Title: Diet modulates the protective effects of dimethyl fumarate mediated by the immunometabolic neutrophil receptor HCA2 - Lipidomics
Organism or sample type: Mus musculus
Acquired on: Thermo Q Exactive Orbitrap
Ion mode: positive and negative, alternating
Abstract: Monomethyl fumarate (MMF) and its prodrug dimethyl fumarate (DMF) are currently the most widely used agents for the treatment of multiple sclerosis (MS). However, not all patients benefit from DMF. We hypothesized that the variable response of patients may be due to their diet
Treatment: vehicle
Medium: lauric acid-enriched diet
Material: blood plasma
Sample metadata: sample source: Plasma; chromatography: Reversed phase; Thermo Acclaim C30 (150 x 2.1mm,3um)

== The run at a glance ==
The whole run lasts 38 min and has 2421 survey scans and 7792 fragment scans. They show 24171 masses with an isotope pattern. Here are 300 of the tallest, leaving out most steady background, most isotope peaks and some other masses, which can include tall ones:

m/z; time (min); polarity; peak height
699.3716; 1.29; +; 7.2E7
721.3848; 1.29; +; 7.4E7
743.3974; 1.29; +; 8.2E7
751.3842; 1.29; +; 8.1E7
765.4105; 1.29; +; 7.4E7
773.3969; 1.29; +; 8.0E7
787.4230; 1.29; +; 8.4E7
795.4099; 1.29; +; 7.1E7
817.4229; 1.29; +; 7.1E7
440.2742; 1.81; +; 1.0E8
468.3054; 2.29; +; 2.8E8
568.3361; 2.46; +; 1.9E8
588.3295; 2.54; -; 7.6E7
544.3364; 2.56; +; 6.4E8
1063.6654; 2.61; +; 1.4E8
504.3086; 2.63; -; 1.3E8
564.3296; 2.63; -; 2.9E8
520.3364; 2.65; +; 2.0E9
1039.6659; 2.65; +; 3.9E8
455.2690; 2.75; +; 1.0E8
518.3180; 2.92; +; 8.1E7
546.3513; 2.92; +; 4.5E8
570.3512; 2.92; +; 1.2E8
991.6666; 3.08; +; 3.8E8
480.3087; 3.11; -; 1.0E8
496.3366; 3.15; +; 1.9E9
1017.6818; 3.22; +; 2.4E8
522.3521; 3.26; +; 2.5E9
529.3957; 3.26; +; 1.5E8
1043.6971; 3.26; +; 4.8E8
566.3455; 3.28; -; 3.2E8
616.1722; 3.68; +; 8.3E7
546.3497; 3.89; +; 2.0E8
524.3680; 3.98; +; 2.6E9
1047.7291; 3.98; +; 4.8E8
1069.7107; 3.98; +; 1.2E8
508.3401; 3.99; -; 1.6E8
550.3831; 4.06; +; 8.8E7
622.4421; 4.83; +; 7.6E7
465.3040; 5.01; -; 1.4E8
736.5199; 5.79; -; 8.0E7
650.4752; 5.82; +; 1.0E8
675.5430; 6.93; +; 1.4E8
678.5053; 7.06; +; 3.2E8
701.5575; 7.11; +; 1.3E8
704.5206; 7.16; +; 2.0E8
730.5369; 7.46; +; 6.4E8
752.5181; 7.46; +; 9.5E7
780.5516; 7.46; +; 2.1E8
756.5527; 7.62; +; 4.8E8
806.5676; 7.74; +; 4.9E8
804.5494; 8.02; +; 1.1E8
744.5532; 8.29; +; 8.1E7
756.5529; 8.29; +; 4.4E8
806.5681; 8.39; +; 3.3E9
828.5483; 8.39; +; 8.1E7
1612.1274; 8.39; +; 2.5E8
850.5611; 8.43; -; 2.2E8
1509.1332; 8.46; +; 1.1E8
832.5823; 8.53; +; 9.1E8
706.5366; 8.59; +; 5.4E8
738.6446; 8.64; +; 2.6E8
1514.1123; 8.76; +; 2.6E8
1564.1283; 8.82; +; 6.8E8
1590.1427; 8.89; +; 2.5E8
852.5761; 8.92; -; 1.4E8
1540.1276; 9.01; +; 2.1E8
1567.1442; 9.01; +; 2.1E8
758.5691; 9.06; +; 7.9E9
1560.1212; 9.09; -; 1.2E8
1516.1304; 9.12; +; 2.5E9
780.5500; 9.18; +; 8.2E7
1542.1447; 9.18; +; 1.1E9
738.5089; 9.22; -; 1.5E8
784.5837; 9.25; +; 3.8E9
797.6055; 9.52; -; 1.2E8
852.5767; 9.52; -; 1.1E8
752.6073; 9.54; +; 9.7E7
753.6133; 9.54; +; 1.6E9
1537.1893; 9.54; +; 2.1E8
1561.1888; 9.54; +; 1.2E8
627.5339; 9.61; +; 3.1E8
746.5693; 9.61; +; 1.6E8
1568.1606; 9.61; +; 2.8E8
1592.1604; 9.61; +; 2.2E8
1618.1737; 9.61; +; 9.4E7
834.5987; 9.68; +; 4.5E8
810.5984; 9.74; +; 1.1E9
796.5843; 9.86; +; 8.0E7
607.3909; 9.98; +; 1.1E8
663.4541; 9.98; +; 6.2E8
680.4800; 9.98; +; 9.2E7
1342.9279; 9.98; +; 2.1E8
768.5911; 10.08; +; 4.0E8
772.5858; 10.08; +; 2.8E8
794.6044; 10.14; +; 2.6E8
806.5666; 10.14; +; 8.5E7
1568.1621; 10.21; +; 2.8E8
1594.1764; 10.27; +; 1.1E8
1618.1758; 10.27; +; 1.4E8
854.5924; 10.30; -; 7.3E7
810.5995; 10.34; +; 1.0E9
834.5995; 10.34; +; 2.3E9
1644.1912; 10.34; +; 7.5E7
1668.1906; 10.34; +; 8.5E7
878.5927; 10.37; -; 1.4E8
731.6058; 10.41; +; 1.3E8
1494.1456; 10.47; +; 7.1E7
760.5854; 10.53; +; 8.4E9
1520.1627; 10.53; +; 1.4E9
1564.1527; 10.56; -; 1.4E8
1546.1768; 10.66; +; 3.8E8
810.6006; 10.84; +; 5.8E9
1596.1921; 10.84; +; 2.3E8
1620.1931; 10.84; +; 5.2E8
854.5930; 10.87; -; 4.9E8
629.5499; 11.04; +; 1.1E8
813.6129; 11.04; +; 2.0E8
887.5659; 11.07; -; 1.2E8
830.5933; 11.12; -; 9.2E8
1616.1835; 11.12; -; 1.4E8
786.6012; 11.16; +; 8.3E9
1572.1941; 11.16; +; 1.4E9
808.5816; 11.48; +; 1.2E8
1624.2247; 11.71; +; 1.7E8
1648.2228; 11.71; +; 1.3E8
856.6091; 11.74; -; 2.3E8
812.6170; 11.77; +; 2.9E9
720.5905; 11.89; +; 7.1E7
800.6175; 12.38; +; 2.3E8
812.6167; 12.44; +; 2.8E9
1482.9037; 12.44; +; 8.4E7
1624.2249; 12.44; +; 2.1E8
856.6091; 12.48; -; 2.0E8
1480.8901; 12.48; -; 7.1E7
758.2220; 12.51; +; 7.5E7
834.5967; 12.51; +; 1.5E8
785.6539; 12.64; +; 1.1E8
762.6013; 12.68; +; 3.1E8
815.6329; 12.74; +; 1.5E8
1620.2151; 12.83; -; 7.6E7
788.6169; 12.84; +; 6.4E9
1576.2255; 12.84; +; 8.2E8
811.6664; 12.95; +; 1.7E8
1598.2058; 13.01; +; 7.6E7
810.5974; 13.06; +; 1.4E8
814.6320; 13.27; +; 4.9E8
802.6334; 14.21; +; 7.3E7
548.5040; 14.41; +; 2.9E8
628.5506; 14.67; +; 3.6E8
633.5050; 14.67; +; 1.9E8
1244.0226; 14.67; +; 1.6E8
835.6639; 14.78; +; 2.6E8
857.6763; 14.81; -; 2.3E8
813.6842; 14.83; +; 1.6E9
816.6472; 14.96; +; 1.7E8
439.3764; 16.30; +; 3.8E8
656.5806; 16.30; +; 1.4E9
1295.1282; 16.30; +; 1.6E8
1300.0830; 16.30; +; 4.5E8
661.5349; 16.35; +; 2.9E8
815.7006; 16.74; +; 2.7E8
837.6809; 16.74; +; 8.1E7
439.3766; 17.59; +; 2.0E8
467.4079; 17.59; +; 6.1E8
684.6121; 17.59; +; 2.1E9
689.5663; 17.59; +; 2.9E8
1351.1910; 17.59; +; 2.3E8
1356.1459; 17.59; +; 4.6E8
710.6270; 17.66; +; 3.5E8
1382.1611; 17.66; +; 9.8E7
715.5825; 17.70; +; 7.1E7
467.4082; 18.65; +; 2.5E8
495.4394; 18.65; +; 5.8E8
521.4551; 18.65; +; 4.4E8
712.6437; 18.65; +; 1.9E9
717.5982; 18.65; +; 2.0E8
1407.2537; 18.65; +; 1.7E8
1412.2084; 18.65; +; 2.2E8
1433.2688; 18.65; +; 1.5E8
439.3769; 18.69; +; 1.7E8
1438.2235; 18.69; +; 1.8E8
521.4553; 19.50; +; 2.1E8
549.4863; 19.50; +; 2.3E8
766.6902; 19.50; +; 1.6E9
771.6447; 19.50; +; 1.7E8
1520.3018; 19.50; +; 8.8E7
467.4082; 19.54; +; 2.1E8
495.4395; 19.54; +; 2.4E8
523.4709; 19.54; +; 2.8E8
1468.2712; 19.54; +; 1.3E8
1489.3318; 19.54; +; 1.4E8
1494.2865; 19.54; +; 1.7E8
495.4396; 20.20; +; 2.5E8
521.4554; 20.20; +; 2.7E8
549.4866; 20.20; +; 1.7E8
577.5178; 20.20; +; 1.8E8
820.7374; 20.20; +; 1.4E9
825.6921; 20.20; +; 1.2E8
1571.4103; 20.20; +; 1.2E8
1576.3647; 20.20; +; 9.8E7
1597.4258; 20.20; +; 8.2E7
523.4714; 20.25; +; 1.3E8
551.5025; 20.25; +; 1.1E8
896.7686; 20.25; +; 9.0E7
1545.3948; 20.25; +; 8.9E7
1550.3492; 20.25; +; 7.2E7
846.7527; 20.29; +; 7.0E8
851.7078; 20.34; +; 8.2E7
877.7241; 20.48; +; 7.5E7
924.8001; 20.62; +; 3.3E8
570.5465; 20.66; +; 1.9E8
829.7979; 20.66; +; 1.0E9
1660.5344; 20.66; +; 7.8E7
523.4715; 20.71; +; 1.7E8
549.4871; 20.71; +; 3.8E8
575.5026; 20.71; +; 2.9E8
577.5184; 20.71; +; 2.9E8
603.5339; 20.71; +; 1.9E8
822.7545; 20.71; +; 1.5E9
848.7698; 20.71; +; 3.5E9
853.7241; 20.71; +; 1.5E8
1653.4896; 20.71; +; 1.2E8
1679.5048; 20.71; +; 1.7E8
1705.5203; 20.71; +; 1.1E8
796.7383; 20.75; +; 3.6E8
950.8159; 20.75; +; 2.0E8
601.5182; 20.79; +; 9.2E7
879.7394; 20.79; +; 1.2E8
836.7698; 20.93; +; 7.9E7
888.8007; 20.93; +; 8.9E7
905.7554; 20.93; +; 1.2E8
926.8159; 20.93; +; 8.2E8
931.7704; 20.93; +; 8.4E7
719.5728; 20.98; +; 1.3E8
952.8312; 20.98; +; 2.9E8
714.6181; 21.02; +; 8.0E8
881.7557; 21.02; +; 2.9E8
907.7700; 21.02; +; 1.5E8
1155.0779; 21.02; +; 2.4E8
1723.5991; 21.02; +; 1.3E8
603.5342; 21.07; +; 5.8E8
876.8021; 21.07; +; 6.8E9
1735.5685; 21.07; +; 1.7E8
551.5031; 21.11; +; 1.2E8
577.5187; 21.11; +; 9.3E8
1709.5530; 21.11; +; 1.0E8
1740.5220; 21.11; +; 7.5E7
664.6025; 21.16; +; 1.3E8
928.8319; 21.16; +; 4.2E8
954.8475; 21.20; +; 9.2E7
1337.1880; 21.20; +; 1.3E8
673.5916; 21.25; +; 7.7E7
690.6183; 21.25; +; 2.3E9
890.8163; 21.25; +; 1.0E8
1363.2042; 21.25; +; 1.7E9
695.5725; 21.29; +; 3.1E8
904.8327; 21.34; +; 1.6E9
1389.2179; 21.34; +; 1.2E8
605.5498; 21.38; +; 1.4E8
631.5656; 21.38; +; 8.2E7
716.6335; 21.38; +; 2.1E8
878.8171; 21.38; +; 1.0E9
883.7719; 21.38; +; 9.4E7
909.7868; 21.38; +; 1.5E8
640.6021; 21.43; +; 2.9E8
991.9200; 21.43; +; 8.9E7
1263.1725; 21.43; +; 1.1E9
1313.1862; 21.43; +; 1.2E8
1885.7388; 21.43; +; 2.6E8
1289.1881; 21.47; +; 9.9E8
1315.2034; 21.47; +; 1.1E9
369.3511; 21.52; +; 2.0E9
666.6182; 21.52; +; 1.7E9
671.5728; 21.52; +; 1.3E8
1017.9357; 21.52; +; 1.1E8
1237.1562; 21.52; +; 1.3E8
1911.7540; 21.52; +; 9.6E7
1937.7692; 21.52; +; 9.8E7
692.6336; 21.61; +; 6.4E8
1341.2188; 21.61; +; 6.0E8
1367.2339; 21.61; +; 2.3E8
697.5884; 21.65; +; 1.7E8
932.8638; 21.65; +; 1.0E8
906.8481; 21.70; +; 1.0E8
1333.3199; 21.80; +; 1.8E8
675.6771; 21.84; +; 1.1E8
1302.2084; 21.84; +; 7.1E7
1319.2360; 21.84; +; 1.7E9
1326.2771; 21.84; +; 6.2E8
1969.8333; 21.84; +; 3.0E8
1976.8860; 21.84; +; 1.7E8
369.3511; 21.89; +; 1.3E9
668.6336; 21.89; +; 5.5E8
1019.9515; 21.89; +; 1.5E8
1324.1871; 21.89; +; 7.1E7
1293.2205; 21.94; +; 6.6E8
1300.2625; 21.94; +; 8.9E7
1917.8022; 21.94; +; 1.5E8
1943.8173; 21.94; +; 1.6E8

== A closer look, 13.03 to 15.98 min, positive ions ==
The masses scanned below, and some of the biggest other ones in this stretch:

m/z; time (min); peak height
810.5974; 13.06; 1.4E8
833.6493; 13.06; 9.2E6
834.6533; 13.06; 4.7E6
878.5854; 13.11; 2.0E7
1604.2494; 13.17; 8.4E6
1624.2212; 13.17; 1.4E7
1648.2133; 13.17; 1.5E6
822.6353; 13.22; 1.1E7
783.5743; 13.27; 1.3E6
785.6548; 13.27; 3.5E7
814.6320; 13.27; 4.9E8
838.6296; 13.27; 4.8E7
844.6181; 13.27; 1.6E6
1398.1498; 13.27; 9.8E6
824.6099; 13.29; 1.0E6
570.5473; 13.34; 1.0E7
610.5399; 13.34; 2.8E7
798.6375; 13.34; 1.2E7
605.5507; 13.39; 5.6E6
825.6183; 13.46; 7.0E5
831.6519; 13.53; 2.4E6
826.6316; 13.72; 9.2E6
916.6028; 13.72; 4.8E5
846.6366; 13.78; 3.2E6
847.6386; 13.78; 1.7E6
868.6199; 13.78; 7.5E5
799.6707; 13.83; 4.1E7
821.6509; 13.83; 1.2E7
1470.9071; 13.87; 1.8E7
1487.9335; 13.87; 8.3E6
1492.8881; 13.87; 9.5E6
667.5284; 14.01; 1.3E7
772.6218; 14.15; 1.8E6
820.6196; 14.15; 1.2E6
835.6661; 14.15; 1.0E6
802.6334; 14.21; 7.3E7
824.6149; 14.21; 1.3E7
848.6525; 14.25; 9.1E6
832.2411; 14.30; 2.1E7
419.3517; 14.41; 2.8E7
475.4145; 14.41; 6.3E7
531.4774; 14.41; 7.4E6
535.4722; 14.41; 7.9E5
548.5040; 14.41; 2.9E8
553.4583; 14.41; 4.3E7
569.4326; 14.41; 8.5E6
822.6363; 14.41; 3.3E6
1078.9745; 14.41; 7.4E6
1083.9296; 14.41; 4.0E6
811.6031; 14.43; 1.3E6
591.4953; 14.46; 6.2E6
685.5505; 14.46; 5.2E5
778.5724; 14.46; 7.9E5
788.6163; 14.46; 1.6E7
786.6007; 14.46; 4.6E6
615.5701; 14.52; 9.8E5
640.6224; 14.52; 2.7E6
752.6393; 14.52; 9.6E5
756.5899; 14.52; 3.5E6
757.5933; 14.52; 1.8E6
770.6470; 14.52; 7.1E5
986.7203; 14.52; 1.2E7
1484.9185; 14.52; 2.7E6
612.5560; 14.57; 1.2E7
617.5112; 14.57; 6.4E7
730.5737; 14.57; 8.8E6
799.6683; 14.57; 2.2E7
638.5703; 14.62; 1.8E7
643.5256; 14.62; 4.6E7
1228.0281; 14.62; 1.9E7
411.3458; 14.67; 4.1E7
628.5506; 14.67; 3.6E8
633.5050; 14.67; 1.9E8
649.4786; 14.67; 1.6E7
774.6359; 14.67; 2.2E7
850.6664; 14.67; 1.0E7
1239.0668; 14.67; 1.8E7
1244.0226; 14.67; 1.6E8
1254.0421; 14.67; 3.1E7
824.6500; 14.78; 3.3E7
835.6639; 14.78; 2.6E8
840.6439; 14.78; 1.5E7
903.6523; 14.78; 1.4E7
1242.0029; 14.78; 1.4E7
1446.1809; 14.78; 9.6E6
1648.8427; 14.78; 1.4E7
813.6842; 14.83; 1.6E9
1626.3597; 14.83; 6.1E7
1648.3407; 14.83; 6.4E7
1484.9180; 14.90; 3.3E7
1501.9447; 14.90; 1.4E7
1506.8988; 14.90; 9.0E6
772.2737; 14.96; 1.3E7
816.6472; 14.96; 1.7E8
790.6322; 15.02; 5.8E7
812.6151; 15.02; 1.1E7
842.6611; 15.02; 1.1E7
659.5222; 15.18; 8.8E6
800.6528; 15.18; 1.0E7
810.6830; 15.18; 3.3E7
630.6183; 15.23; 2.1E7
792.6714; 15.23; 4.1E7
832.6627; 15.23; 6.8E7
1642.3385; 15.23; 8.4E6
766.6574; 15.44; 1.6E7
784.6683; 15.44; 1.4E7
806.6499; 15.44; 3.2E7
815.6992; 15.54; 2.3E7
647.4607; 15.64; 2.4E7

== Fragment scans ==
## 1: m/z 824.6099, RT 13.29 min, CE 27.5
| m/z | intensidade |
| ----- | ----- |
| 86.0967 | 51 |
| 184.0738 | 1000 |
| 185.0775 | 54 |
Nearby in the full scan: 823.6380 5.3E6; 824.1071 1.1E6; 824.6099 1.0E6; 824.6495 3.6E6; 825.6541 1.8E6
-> The ion is C45H88NNaO8P+. Class: Glycerophospholipids. This ion alone may not settle the call.
Fragment ions: m/z 86.0967 C5H12N+

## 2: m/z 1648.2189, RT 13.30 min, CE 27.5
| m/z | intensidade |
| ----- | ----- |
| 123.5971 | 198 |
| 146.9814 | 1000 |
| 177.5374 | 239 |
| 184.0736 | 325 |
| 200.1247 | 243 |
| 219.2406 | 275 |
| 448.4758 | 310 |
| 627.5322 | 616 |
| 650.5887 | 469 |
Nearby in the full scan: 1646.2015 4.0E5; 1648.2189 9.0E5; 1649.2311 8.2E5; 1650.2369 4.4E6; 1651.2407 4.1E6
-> Tentative composition C94H173N2O16P2+. This ion alone may not settle the call. Much of the strong signal is not assigned to this ion.

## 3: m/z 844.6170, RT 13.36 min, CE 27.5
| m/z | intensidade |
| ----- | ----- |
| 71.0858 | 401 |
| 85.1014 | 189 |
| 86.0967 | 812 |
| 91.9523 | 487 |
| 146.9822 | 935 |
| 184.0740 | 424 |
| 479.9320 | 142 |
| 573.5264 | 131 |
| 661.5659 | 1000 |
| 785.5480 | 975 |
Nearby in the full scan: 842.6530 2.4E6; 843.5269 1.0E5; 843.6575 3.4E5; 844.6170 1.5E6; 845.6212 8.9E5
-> Lipid PC O-40:5 (C48H88NO7P, [M+Na]+); chains and positions are not fixed. This ion alone may not settle the call.
Fragment ions: m/z 71.0858 C5H11+ | m/z 85.1014 C6H13+ | m/z 86.0967 C5H12N+ | m/z 146.9822 C2H5NaO4P+ | m/z 785.5480 C45H79NaO7P+ (C3H9N lost)

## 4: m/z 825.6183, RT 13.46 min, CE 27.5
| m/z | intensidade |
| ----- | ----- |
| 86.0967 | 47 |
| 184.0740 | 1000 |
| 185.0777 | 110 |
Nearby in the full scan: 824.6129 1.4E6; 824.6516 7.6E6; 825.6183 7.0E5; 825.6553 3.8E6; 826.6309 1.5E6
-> Tentative composition C46H86N2O8P+. This ion alone may not settle the call. The spectrum may be mixed.
Fragment ions: m/z 86.0967 C5H12N+ | m/z 184.0740 C5H15NO4P+

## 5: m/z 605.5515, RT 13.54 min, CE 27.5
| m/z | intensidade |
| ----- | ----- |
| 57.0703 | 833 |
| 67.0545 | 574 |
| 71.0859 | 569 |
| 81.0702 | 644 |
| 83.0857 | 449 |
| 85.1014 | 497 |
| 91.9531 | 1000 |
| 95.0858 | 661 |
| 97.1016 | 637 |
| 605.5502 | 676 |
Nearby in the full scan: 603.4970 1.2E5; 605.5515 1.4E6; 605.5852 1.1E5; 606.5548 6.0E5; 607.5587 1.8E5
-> Tentative composition C39H73O4+. A better scan would help confirm this.
Fragment ions: m/z 57.0703 C4H9+ | m/z 67.0545 C5H7+ | m/z 71.0859 C5H11+ | m/z 81.0702 C6H9+ | m/z 83.0857 C6H11+ | m/z 85.1014 C6H13+ | m/z 95.0858 C7H11+ | m/z 97.1016 C7H13+ | m/z 605.5502 C39H73O4+ (precursor)

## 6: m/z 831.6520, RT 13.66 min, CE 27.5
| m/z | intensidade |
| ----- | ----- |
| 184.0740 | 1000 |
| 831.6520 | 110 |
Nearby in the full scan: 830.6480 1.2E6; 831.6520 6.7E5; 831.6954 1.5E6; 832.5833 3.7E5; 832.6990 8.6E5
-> Tentative composition C46H92N2O8P+. The spectrum may be mixed.
Fragment ions: m/z 184.0740 C5H15NO4P+ | m/z 831.6520 C46H92N2O8P+ (precursor)

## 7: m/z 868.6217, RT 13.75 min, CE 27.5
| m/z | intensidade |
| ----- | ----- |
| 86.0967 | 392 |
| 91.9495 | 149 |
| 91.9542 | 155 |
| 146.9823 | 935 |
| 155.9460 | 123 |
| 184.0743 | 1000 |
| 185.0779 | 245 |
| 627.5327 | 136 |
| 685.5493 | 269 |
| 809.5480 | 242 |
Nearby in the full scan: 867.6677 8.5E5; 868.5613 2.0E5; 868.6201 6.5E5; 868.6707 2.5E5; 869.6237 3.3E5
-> The ion is C50H88NNaO7P+. Class: Glycerophospholipids. This ion alone may not settle the call.
Fragment ions: m/z 86.0967 C5H12N+ | m/z 146.9823 C2H5NaO4P+ | m/z 155.9460 C2NNaO4P+ | m/z 809.5480 C47H79NaO7P+ (C3H9N lost)

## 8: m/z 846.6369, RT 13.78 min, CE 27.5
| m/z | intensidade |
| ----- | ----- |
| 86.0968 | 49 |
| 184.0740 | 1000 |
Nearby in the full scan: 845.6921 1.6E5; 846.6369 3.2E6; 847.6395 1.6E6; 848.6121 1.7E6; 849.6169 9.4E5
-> Level 3: PC O-42:7 | C50H88NO7P | [M+H]+.
Fragment ions: m/z 86.0968 C5H12N+ | m/z 184.0740 C5H15NO4P+

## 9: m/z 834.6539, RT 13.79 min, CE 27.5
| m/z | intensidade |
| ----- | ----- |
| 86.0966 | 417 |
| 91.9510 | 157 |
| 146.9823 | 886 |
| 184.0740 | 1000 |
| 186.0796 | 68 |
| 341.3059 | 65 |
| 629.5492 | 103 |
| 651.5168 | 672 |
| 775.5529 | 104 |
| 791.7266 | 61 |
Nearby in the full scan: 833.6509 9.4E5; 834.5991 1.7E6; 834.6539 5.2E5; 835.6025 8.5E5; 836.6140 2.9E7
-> Tentative composition C47H91N2NaO6P+. What was isolated is the M+1 isotope of that ion. The spectrum may be mixed.

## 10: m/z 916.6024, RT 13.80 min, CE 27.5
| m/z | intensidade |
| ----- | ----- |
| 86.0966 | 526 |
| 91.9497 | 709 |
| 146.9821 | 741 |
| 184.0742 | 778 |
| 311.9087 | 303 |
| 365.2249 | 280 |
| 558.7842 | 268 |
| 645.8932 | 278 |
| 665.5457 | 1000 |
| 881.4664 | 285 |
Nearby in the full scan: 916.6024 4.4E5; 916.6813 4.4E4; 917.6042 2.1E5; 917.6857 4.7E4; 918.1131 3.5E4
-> Small ions: 86.0966 C5H12N+.

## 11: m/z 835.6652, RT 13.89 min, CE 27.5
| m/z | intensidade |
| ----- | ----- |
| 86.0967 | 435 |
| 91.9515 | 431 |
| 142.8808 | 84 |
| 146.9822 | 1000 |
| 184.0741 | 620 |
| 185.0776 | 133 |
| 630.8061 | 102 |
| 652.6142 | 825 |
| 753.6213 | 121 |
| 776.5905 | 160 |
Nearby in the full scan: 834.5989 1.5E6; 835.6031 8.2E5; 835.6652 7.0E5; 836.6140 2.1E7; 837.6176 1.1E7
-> Lipid SM 42:2;O2 (C47H93N2O6P, [M+Na]+); chains and positions are not fixed. This ion alone may not settle the call.
Fragment ions: m/z 86.0967 C5H12N+ | m/z 146.9822 C2H5NaO4P+ | m/z 776.5905 C44H84NNaO6P+ (C3H9N lost)

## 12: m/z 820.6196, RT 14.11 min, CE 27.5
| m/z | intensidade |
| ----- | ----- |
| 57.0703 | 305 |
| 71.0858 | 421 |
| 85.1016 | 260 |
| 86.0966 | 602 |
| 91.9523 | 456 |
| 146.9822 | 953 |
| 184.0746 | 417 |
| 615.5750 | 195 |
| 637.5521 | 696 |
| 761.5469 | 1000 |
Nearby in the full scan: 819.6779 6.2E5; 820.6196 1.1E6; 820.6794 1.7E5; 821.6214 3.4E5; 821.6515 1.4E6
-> Lipid PC O-38:3 (C46H88NO7P, [M+Na]+); chains and positions are not fixed. This ion alone may not settle the call.
Fragment ions: m/z 57.0703 C4H9+ | m/z 71.0858 C5H11+ | m/z 85.1016 C6H13+ | m/z 86.0966 C5H12N+ | m/z 146.9822 C2H5NaO4P+ | m/z 761.5469 C43H79NaO7P+ (C3H9N lost)

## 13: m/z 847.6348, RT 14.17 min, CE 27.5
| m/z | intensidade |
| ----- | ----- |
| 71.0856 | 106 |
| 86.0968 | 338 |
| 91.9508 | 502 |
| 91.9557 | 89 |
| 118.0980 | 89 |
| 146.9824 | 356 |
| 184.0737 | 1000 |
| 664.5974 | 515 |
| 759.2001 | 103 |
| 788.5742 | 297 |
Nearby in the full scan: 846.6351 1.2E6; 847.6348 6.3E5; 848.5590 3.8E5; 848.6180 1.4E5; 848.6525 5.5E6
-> Tentative composition C49H88N2O7P+. This ion alone may not settle the call.
Fragment ions: m/z 71.0856 C5H11+ | m/z 86.0968 C5H12N+ | m/z 184.0737 C5H15NO4P+

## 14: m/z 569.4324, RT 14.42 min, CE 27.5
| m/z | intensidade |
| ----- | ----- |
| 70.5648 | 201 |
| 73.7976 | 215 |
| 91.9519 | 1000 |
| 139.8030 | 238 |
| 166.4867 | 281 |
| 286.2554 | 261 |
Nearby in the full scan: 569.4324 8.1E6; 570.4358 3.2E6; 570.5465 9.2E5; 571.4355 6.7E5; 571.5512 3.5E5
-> The ion is C35H62KO3+. This ion alone may not settle the call. Much of the strong signal is not assigned to this ion.

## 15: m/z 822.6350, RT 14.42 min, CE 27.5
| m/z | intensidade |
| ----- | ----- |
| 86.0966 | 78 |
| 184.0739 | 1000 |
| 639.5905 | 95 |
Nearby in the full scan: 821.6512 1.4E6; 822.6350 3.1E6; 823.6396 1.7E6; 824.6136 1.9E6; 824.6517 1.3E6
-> Likely the lipid PC O-40:5 (C48H88NO7P, [M+H]+).
Fragment ions: m/z 86.0966 C5H12N+ | m/z 184.0739 C5H15NO4P+

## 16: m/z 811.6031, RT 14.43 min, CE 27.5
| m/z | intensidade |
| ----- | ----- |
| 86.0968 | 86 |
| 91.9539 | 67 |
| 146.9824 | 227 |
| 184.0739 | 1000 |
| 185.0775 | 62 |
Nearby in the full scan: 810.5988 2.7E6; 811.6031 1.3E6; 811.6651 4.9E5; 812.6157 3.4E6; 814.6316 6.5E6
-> Lipid PC 38:4 (C46H84NO8P, [M+H]+); chains and positions are not fixed. What was isolated is the M+1 isotope of that ion.

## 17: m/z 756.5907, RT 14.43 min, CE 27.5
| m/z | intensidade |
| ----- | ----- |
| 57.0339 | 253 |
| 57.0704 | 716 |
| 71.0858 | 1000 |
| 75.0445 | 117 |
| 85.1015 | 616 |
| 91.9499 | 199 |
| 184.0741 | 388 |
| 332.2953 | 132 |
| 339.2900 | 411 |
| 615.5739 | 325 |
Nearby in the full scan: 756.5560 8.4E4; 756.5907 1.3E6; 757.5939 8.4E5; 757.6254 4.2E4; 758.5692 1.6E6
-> The ion is C43H83NO7P+. Class: Glycerophospholipids. A better scan would help confirm this.
Fragment ions: m/z 57.0339 C3H5O+ | m/z 57.0704 C4H9+ | m/z 71.0858 C5H11+ | m/z 75.0445 C3H7O2+ | m/z 85.1015 C6H13+ | m/z 184.0741 C5H15NO4P+ | m/z 332.2953 C22H38NO+ | m/z 339.2900 C21H39O3+ | m/z 615.5739 C41H75O3+

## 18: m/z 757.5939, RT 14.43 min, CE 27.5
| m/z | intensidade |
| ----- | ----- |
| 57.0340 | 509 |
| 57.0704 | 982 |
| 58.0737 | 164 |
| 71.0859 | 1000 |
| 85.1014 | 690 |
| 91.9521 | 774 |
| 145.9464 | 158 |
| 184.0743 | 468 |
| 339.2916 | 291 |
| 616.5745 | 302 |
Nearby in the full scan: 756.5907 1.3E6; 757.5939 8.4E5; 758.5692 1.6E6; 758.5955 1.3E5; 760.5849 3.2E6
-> Mass differences fit C2H8NO4P to 616.5745. Small ions: 85.1014 C6H13+, 71.0859 C5H11+, 57.0704 C4H9+, 57.0340 C3H5O+.

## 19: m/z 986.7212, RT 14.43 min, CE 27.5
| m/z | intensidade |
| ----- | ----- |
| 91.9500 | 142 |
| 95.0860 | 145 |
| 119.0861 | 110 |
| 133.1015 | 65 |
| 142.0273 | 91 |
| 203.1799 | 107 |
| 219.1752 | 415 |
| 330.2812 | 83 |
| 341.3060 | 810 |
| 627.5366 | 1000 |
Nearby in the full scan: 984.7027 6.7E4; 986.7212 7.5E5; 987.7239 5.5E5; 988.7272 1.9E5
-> Small ions: 133.1015 C10H13+, 119.0861 C9H11+, 95.0860 C7H11+.

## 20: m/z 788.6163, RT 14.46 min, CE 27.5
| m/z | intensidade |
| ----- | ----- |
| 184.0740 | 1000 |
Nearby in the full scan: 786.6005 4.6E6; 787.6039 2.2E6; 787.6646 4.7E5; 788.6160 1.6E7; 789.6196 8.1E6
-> Likely formula C44H86NO8P ([M+H]+, ion C44H87NO8P+). Class: Glycerophospholipids.
Fragment ions: m/z 184.0740 C5H15NO4P+

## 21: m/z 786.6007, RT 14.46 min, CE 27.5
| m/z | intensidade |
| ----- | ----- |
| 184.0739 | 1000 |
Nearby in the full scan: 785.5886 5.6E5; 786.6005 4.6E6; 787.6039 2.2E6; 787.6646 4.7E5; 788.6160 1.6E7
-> Fragments are those of a phosphatidylcholine. Mass fits PC 36:2, C44H84NO8P, as [M+H]+. Only the total of carbons and double bonds is known.
Fragment ions: m/z 184.0739 C5H15NO4P+

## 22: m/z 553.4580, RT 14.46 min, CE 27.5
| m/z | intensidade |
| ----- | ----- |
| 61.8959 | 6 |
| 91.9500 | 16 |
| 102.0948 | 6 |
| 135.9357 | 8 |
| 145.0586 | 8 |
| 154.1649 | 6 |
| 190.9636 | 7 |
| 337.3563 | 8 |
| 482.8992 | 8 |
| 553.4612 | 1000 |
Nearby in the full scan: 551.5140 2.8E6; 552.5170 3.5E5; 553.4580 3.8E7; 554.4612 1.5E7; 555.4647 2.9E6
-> Elutes with scan 14, and together they fit one molecule, C35H62O3, as [M+K]+ there and [M+Na]+ here. The ion is then C35H62NaO3+.

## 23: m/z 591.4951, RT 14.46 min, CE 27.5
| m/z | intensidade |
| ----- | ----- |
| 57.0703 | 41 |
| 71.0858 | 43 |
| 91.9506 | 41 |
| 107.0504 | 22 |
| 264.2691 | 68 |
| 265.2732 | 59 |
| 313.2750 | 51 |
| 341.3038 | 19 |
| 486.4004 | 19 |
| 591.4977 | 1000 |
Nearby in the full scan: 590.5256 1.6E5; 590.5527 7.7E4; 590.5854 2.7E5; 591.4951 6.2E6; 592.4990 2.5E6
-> The ion is C35H68NaO5+.

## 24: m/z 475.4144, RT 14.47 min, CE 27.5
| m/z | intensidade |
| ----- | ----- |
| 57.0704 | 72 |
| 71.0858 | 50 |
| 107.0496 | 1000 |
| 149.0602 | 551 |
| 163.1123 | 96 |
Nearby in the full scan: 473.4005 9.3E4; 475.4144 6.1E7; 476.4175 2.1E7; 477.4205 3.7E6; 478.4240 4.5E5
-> [M+H]+ of C31H54O3; probably octadecyl 3-(3-tert-butyl-4-hydroxyphenyl)propanoate, CCCCCCCCCCCCCCCCCCOC(=O)CCc1ccc(O)c(C(C)(C)C)c1 or a near isomer. Class: Fatty Acyls.
Fragment ions: m/z 57.0704 C4H9+ | m/z 71.0858 C5H11+ | m/z 107.0496 C7H7O+ | m/z 149.0602 C9H9O2+ | m/z 163.1123 C11H15O+

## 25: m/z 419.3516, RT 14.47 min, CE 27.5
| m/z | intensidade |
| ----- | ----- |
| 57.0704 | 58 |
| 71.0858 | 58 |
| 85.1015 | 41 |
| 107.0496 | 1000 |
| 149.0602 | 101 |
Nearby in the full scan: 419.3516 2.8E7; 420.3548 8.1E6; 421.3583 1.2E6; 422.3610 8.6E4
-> Likely formula C27H46O3 ([M+H]+, ion C27H47O3+). Class: Fatty Acyls.
Fragment ions: m/z 57.0704 C4H9+ | m/z 71.0858 C5H11+ | m/z 85.1015 C6H13+ | m/z 107.0496 C7H7O+ | m/z 149.0602 C9H9O2+
Chance of each structure for C27H46O3 [M+H]+: octadecyl 3-(4-hydroxyphenyl)propanoate, CCCCCCCCCCCCCCCCCCOC(=O)CCc1ccc(O)cc1, p=29% | other, p=71%

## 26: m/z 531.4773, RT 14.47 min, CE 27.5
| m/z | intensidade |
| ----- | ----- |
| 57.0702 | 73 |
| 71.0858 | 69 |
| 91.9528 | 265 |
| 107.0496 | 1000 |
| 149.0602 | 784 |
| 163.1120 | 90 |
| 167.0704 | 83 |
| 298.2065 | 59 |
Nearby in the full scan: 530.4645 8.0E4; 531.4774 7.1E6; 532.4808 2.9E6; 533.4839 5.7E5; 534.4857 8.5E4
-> Comes out with scan 14, and the two masses fit one molecule, C35H62O3, as [M+K]+ there and [M+H]+ here. [M+H]+ of C35H62O3; probably Irganox 1076, CCCCCCCCCCCCCCCCCCOC(=O)CCc1cc(C(C)(C)C)c(O)c(C(C)(C)C)c1 or a near isomer. Class: Fatty Acyls.
Fragment ions: m/z 57.0702 C4H9+ | m/z 71.0858 C5H11+ | m/z 107.0496 C7H7O+ | m/z 149.0602 C9H9O2+ | m/z 163.1120 C11H15O+ | m/z 167.0704 C9H11O3+

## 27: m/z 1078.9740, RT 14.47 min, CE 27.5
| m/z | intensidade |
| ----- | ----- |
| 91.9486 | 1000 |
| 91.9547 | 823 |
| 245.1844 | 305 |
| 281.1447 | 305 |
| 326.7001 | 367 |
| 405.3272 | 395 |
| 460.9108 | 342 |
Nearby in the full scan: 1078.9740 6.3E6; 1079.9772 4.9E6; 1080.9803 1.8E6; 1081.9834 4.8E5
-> Comes out with scan 14, and the two masses fit one molecule, C35H62O3, as [M+K]+ there and [2M+NH4]+ here. So this ion is probably C70H128NO6+.

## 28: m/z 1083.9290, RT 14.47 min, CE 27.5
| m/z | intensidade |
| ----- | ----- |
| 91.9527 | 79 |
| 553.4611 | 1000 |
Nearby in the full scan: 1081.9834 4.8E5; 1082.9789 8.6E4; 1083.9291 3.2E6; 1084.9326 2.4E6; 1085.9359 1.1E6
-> Comes out with scan 26, and the two masses fit one molecule, C35H62O3, as [M+H]+ there and [2M+Na]+ here. So this ion is probably C70H124NaO6+.

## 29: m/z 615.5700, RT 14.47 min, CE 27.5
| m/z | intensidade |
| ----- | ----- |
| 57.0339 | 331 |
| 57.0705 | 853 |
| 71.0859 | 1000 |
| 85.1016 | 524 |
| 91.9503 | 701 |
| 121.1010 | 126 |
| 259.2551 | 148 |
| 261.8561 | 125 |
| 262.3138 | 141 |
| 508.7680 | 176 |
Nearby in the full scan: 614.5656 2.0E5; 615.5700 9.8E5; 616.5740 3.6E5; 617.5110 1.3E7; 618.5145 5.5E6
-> Small ions: 85.1016 C6H13+, 71.0859 C5H11+, 57.0705 C4H9+, 57.0339 C3H5O+.

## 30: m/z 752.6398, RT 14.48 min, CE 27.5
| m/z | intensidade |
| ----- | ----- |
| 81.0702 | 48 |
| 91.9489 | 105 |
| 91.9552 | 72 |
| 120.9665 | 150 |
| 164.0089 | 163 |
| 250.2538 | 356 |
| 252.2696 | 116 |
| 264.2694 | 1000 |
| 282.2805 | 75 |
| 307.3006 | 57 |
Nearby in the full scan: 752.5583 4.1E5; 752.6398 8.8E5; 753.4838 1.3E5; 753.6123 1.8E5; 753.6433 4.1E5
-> Lipid HexCer 39:1;O2 (C45H87NO8, [M+H-H2O]+); chains and positions are not fixed.
Fragment ions: m/z 81.0702 C6H9+ | m/z 250.2538 C17H32N+ | m/z 252.2696 C17H34N+ | m/z 264.2694 C18H34N+ | m/z 282.2805 C18H36NO+ | m/z 307.3006 C21H39O+

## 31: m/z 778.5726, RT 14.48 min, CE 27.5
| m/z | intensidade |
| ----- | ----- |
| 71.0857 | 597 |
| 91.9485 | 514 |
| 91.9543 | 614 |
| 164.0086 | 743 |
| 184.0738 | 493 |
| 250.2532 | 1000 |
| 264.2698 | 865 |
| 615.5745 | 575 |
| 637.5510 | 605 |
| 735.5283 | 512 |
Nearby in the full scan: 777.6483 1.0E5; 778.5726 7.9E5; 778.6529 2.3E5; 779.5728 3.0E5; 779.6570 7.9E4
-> The ion is C43H82NNaO7P+. Class: Glycerophospholipids. This ion alone may not settle the call.
Fragment ions: m/z 71.0857 C5H11+ | m/z 164.0086 C2H8NNaO4P+ | m/z 264.2698 C18H34N+ | m/z 637.5510 C41H74NaO3+ | m/z 735.5283 C41H77NaO7P+ (C2H5N lost)

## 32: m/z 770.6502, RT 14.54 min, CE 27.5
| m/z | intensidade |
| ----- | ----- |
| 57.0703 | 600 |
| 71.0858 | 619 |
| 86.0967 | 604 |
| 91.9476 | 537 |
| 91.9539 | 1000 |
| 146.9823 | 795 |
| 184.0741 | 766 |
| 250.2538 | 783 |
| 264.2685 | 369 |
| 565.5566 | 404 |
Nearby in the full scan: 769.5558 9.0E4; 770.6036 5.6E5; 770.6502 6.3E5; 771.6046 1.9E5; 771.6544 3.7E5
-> Level 3: HexCer 39:1;O2 | C45H87NO8 | [M+H]+.
Fragment ions: m/z 57.0703 C4H9+ | m/z 71.0858 C5H11+ | m/z 250.2538 C17H32N+ | m/z 264.2685 C18H34N+ | m/z 565.5566 C37H73O3+

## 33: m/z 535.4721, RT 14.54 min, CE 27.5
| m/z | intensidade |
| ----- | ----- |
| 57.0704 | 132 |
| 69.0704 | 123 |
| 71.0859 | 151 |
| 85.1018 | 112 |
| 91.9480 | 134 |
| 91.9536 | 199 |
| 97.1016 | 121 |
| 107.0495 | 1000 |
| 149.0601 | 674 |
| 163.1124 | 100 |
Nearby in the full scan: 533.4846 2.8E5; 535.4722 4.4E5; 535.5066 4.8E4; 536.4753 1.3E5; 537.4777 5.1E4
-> Tentative formulas, best first: C34H63O4+ 0.81. Assuming C34H63O4+: assigned ions: 163.1124 C11H15O+, 149.0601 C9H9O2+, 107.0495 C7H7O+, 97.1016 C7H13+, 85.1018 C6H13+, 71.0859 C5H11+, 69.0704 C5H9+, 57.0704 C4H9+.

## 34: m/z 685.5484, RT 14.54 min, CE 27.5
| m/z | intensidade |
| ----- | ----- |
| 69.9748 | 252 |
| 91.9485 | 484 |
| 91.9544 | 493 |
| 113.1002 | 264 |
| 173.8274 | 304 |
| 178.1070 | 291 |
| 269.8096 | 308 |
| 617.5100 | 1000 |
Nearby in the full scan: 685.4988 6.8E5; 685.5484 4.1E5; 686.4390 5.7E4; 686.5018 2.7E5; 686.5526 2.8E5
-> Likely inorganic or metal-containing ion. The spectrum may be mixed.

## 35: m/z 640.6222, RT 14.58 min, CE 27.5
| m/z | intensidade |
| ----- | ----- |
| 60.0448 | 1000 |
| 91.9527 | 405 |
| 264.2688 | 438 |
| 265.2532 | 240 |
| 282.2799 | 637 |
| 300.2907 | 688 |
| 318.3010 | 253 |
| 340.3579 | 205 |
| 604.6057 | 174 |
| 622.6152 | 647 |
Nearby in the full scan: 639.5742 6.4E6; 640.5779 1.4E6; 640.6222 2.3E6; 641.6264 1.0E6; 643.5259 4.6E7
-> Tentatively the lipid Cer 40:0;O3 (C40H81NO4, [M+H]+).
Fragment ions: m/z 60.0448 C2H6NO+ | m/z 264.2688 C18H34N+ | m/z 265.2532 C18H33O+ | m/z 282.2799 C18H36NO+ | m/z 300.2907 C18H38NO2+ | m/z 318.3010 C18H40NO3+ | m/z 340.3579 C22H46NO+ | m/z 604.6057 C40H78NO2+ (2 H2O lost) | m/z 622.6152 C40H80NO3+ (H2O lost)

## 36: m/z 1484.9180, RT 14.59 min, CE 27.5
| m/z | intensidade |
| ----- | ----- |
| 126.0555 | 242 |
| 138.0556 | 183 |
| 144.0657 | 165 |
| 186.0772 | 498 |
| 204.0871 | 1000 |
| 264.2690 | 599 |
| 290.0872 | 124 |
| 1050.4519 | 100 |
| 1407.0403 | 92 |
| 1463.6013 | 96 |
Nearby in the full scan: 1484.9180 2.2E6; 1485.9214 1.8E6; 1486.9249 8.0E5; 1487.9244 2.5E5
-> [M+H]+ of C73H133N3O27; a weak lead is CCCCCCCCCCCCCC=CC(O)C(COC1OC(CO)C(OC2OC(CO)C(OC3OC(CO)C(O)C(O)C3NC(C)=O)C(OC3(C(=O)O)CC(O)C(NC(=O)CO)C(C(O)C(O)CO)O3)C2O)C(O)C1O)NC(=O)CCCCCCCCCCCCCCCCCCCCCCC or something close to it. Class: Sphingolipids.
Fragment ions: m/z 126.0555 C6H8NO2+ | m/z 138.0556 C7H8NO2+ | m/z 144.0657 C6H10NO3+ | m/z 186.0772 C8H12NO4+ | m/z 204.0871 C8H14NO5+ | m/z 264.2690 C18H34N+ | m/z 290.0872 C11H16NO8+

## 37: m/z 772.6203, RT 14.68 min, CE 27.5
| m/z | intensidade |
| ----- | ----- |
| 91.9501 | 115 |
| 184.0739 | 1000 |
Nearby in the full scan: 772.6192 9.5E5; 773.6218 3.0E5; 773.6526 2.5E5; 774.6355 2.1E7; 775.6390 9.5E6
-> Lipid: PC O-36:2 (C44H86NO7P, [M+H]+).
Fragment ions: m/z 184.0739 C5H15NO4P+

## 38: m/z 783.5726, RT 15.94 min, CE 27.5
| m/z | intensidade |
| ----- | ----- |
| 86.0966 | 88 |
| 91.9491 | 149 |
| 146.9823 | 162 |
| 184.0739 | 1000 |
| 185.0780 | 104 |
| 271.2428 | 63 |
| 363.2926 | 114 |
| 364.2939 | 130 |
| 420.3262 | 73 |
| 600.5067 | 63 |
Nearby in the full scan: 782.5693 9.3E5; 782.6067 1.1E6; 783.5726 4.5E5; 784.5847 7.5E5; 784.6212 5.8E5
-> Likely the lipid PC 36:4 (C44H80NO8P, [M+H]+). What was isolated is the M+1 isotope of that ion. The spectrum may be mixed.

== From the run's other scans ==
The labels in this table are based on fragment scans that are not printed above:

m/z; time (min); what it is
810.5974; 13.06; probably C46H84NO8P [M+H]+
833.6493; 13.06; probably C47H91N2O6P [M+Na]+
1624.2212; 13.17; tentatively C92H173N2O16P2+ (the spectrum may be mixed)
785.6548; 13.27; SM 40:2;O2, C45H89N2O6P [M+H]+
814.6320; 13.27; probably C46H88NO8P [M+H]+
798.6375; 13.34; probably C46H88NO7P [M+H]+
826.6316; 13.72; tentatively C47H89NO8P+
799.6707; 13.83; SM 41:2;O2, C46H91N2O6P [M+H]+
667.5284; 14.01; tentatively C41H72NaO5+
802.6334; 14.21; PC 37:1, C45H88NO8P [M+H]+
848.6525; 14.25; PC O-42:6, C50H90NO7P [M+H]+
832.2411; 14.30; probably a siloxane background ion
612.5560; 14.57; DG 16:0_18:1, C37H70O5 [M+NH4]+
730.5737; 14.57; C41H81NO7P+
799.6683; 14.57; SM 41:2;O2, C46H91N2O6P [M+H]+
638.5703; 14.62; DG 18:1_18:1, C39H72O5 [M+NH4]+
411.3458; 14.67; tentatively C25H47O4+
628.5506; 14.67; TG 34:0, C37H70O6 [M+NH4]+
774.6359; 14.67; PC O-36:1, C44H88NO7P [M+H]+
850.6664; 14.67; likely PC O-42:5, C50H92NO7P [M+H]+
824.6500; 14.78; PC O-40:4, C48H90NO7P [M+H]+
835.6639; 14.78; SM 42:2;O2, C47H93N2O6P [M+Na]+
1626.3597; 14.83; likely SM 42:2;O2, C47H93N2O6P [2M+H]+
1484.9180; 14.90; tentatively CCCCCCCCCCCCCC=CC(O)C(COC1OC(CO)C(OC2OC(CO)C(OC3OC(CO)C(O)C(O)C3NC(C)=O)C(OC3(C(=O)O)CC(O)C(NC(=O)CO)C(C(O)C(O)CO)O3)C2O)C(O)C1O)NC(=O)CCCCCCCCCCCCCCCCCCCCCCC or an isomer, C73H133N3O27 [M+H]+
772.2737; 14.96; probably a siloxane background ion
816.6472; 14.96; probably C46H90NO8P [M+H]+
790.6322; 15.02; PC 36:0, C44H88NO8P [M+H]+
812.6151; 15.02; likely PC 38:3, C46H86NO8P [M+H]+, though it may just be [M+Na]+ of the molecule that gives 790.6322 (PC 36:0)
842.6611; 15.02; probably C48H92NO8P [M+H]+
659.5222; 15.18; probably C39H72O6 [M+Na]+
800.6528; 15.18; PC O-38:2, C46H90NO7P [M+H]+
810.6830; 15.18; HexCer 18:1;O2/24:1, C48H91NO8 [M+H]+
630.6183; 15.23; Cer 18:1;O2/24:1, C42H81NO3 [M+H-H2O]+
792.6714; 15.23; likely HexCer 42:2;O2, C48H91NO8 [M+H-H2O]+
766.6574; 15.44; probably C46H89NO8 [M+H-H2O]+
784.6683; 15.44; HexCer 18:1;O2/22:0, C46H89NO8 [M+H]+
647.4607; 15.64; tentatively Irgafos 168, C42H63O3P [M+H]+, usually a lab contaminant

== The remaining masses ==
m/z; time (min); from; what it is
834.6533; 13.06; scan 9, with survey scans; probably an isotope peak of 833.6493
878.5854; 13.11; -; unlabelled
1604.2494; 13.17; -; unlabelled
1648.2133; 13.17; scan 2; tentatively C94H173N2O16P2+ (the spectrum may be mixed)
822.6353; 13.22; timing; probably [M+H]+ of the molecule that gives 844.6181 (likely PC O-40:5)
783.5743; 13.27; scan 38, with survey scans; probably an isotope peak of 782.5704
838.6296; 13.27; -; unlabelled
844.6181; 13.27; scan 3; likely PC O-40:5, C48H88NO7P [M+Na]+
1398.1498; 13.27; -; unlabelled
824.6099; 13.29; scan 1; probably C45H88NNaO8P+
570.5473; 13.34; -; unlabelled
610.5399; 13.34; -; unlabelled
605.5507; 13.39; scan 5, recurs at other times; tentatively C39H73O4+ (perhaps background, or a peak's tail)
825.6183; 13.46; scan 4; tentatively C46H86N2O8P+ (the spectrum may be mixed)
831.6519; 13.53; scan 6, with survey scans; probably an isotope peak of 830.6483, and not the ion that its scan alone suggests
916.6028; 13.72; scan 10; unlabelled
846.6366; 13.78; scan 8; PC O-42:7, C50H88NO7P [M+H]+
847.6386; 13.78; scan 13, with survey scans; probably an isotope peak of 846.6366, and not the ion that its scan alone suggests
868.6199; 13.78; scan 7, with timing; probably [M+Na]+ of the molecule that gives 846.6366 (PC O-42:7)
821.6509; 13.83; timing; probably [M+Na]+ of the molecule that gives 799.6707 (SM 41:2;O2)
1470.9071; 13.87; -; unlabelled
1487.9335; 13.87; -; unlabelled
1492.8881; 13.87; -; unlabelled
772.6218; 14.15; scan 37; PC O-36:2, C44H86NO7P [M+H]+
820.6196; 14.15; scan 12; likely PC O-38:3, C46H88NO7P [M+Na]+
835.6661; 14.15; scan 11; likely SM 42:2;O2, C47H93N2O6P [M+Na]+
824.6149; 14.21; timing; probably [M+Na]+ of the molecule that gives 802.6334 (PC 37:1)
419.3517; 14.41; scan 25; probably C27H46O3 [M+H]+
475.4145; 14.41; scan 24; likely octadecyl 3-(3-tert-butyl-4-hydroxyphenyl)propanoate or an isomer, C31H54O3 [M+H]+, usually a lab contaminant
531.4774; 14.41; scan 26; likely Irganox 1076 or an isomer, C35H62O3 [M+H]+, usually a lab contaminant
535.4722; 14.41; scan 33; unlabelled
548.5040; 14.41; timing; probably [M+NH4]+ of the molecule that gives 531.4774 (likely Irganox 1076 or an isomer), usually a lab contaminant
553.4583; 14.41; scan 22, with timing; probably [M+Na]+ of the molecule that gives 531.4774 (likely Irganox 1076 or an isomer), usually a lab contaminant
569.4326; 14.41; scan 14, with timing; probably [M+K]+ of the molecule that gives 531.4774 (likely Irganox 1076 or an isomer), usually a lab contaminant
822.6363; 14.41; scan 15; likely PC O-40:5, C48H88NO7P [M+H]+
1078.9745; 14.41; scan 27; probably C70H128NO6+ (the spectrum may be mixed)
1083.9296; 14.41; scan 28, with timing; probably [2M+Na]+ of the molecule that gives 531.4774 (likely Irganox 1076 or an isomer), usually a lab contaminant
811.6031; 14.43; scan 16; perhaps an isotope peak of C46H85NO8P+
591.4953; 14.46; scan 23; probably C35H68NaO5+
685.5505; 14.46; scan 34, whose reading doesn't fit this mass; unlabelled
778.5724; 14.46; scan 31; probably C43H82NNaO7P+
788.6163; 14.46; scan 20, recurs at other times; probably C44H86NO8P [M+H]+ (perhaps background, or a peak's tail)
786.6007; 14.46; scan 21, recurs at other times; PC 36:2, C44H84NO8P [M+H]+ (perhaps background, or a peak's tail)
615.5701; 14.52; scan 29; unlabelled
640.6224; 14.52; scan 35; tentatively Cer 40:0;O3, C40H81NO4 [M+H]+
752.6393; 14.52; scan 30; HexCer 39:1;O2, C45H87NO8 [M+H-H2O]+
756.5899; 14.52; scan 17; probably C43H83NO7P+
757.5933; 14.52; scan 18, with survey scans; probably an isotope peak of 756.5899
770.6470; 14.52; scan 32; HexCer 39:1;O2, C45H87NO8 [M+H]+
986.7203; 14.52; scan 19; unlabelled
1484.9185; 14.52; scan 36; tentatively CCCCCCCCCCCCCC=CC(O)C(COC1OC(CO)C(OC2OC(CO)C(OC3OC(CO)C(O)C(O)C3NC(C)=O)C(OC3(C(=O)O)CC(O)C(NC(=O)CO)C(C(O)C(O)CO)O3)C2O)C(O)C1O)NC(=O)CCCCCCCCCCCCCCCCCCCCCCC or an isomer, C73H133N3O27 [M+H]+
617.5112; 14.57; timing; probably [M+Na]+ of the molecule that gives 612.5560 (DG 16:0_18:1)
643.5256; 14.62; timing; probably [M+Na]+ of the molecule that gives 638.5703 (DG 18:1_18:1)
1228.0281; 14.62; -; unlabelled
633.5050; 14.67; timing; probably [M+Na]+ of the molecule that gives 628.5506 (TG 34:0)
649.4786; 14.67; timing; probably [M+K]+ of the molecule that gives 628.5506 (TG 34:0)
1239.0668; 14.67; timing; probably [2M+NH4]+ of the molecule that gives 628.5506 (TG 34:0)
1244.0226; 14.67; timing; probably [2M+Na]+ of the molecule that gives 628.5506 (TG 34:0)
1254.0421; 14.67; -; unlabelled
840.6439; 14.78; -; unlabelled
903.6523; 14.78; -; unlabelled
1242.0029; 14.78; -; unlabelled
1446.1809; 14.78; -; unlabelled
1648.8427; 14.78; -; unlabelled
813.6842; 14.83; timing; probably [M+H]+ of the molecule that gives 835.6639 (SM 42:2;O2)
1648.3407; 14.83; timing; probably [2M+Na]+ of the molecule that gives 835.6639 (SM 42:2;O2)
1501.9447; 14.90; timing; probably [M+NH4]+ of the molecule that gives 1484.9180 (C73H133N3O27)
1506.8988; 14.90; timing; probably [M+Na]+ of the molecule that gives 1484.9180 (C73H133N3O27)
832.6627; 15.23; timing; probably [M+Na]+ of the molecule that gives 792.6714 (likely HexCer 42:2;O2)
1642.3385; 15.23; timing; probably [2M+Na]+ of the molecule that gives 792.6714 (likely HexCer 42:2;O2)
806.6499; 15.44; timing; probably [M+Na]+ of the molecule that gives 784.6683 (HexCer 18:1;O2/22:0)
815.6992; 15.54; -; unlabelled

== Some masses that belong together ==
- At 13.27 min, 2 masses probably come from one molecule, likely PC O-40:5 (C48H88NO7P): 844.6181 [M+Na]+ and 822.6353 [M+H]+.
- At 13.78 min, 2 masses probably come from one molecule, PC O-42:7 (C50H88NO7P): 846.6366 [M+H]+ and 868.6199 [M+Na]+.
- At 13.83 min, 2 masses probably come from one molecule, SM 41:2;O2 (C46H91N2O6P): 799.6707 [M+H]+ and 821.6509 [M+Na]+.
- At 14.21 min, 2 masses probably come from one molecule, PC 37:1 (C45H88NO8P): 802.6334 [M+H]+ and 824.6149 [M+Na]+.
- At 14.41 min, 5 masses probably come from one molecule, likely Irganox 1076 or an isomer (C35H62O3), usually a lab contaminant: 531.4774 [M+H]+, 553.4583 [M+Na]+, 548.5040 [M+NH4]+, 569.4326 [M+K]+ and 1083.9296 [2M+Na]+.
- At 14.57 min, 2 masses probably come from one molecule, DG 16:0_18:1 (C37H70O5): 612.5560 [M+NH4]+ and 617.5112 [M+Na]+.
- At 14.62 min, 2 masses probably come from one molecule, DG 18:1_18:1 (C39H72O5): 638.5703 [M+NH4]+ and 643.5256 [M+Na]+.
- At 14.67 min, 5 masses probably come from one molecule, TG 34:0 (C37H70O6): 628.5506 [M+NH4]+, 633.5050 [M+Na]+, 649.4786 [M+K]+, 1244.0226 [2M+Na]+ and 1239.0668 [2M+NH4]+.
- At 14.78 min, 3 masses probably come from one molecule, SM 42:2;O2 (C47H93N2O6P): 835.6639 [M+Na]+, 813.6842 [M+H]+ and 1648.3407 [2M+Na]+.
- At 14.90 min, 3 masses probably come from one molecule, tentatively CCCCCCCCCCCCCC=CC(O)C(COC1OC(CO)C(OC2OC(CO)C(OC3OC(CO)C(O)C(O)C3NC(C)=O)C(OC3(C(=O)O)CC(O)C(NC(=O)CO)C(C(O)C(O)CO)O3)C2O)C(O)C1O)NC(=O)CCCCCCCCCCCCCCCCCCCCCCC or an isomer (C73H133N3O27): 1484.9180 [M+H]+, 1506.8988 [M+Na]+ and 1501.9447 [M+NH4]+.
- At 15.23 min, 3 masses probably come from one molecule, likely HexCer 42:2;O2 (C48H91NO8): 792.6714 [M+H-H2O]+, 832.6627 [M+Na]+ and 1642.3385 [2M+Na]+.
- At 15.44 min, 2 masses probably come from one molecule, HexCer 18:1;O2/22:0 (C46H89NO8): 784.6683 [M+H]+ and 806.6499 [M+Na]+.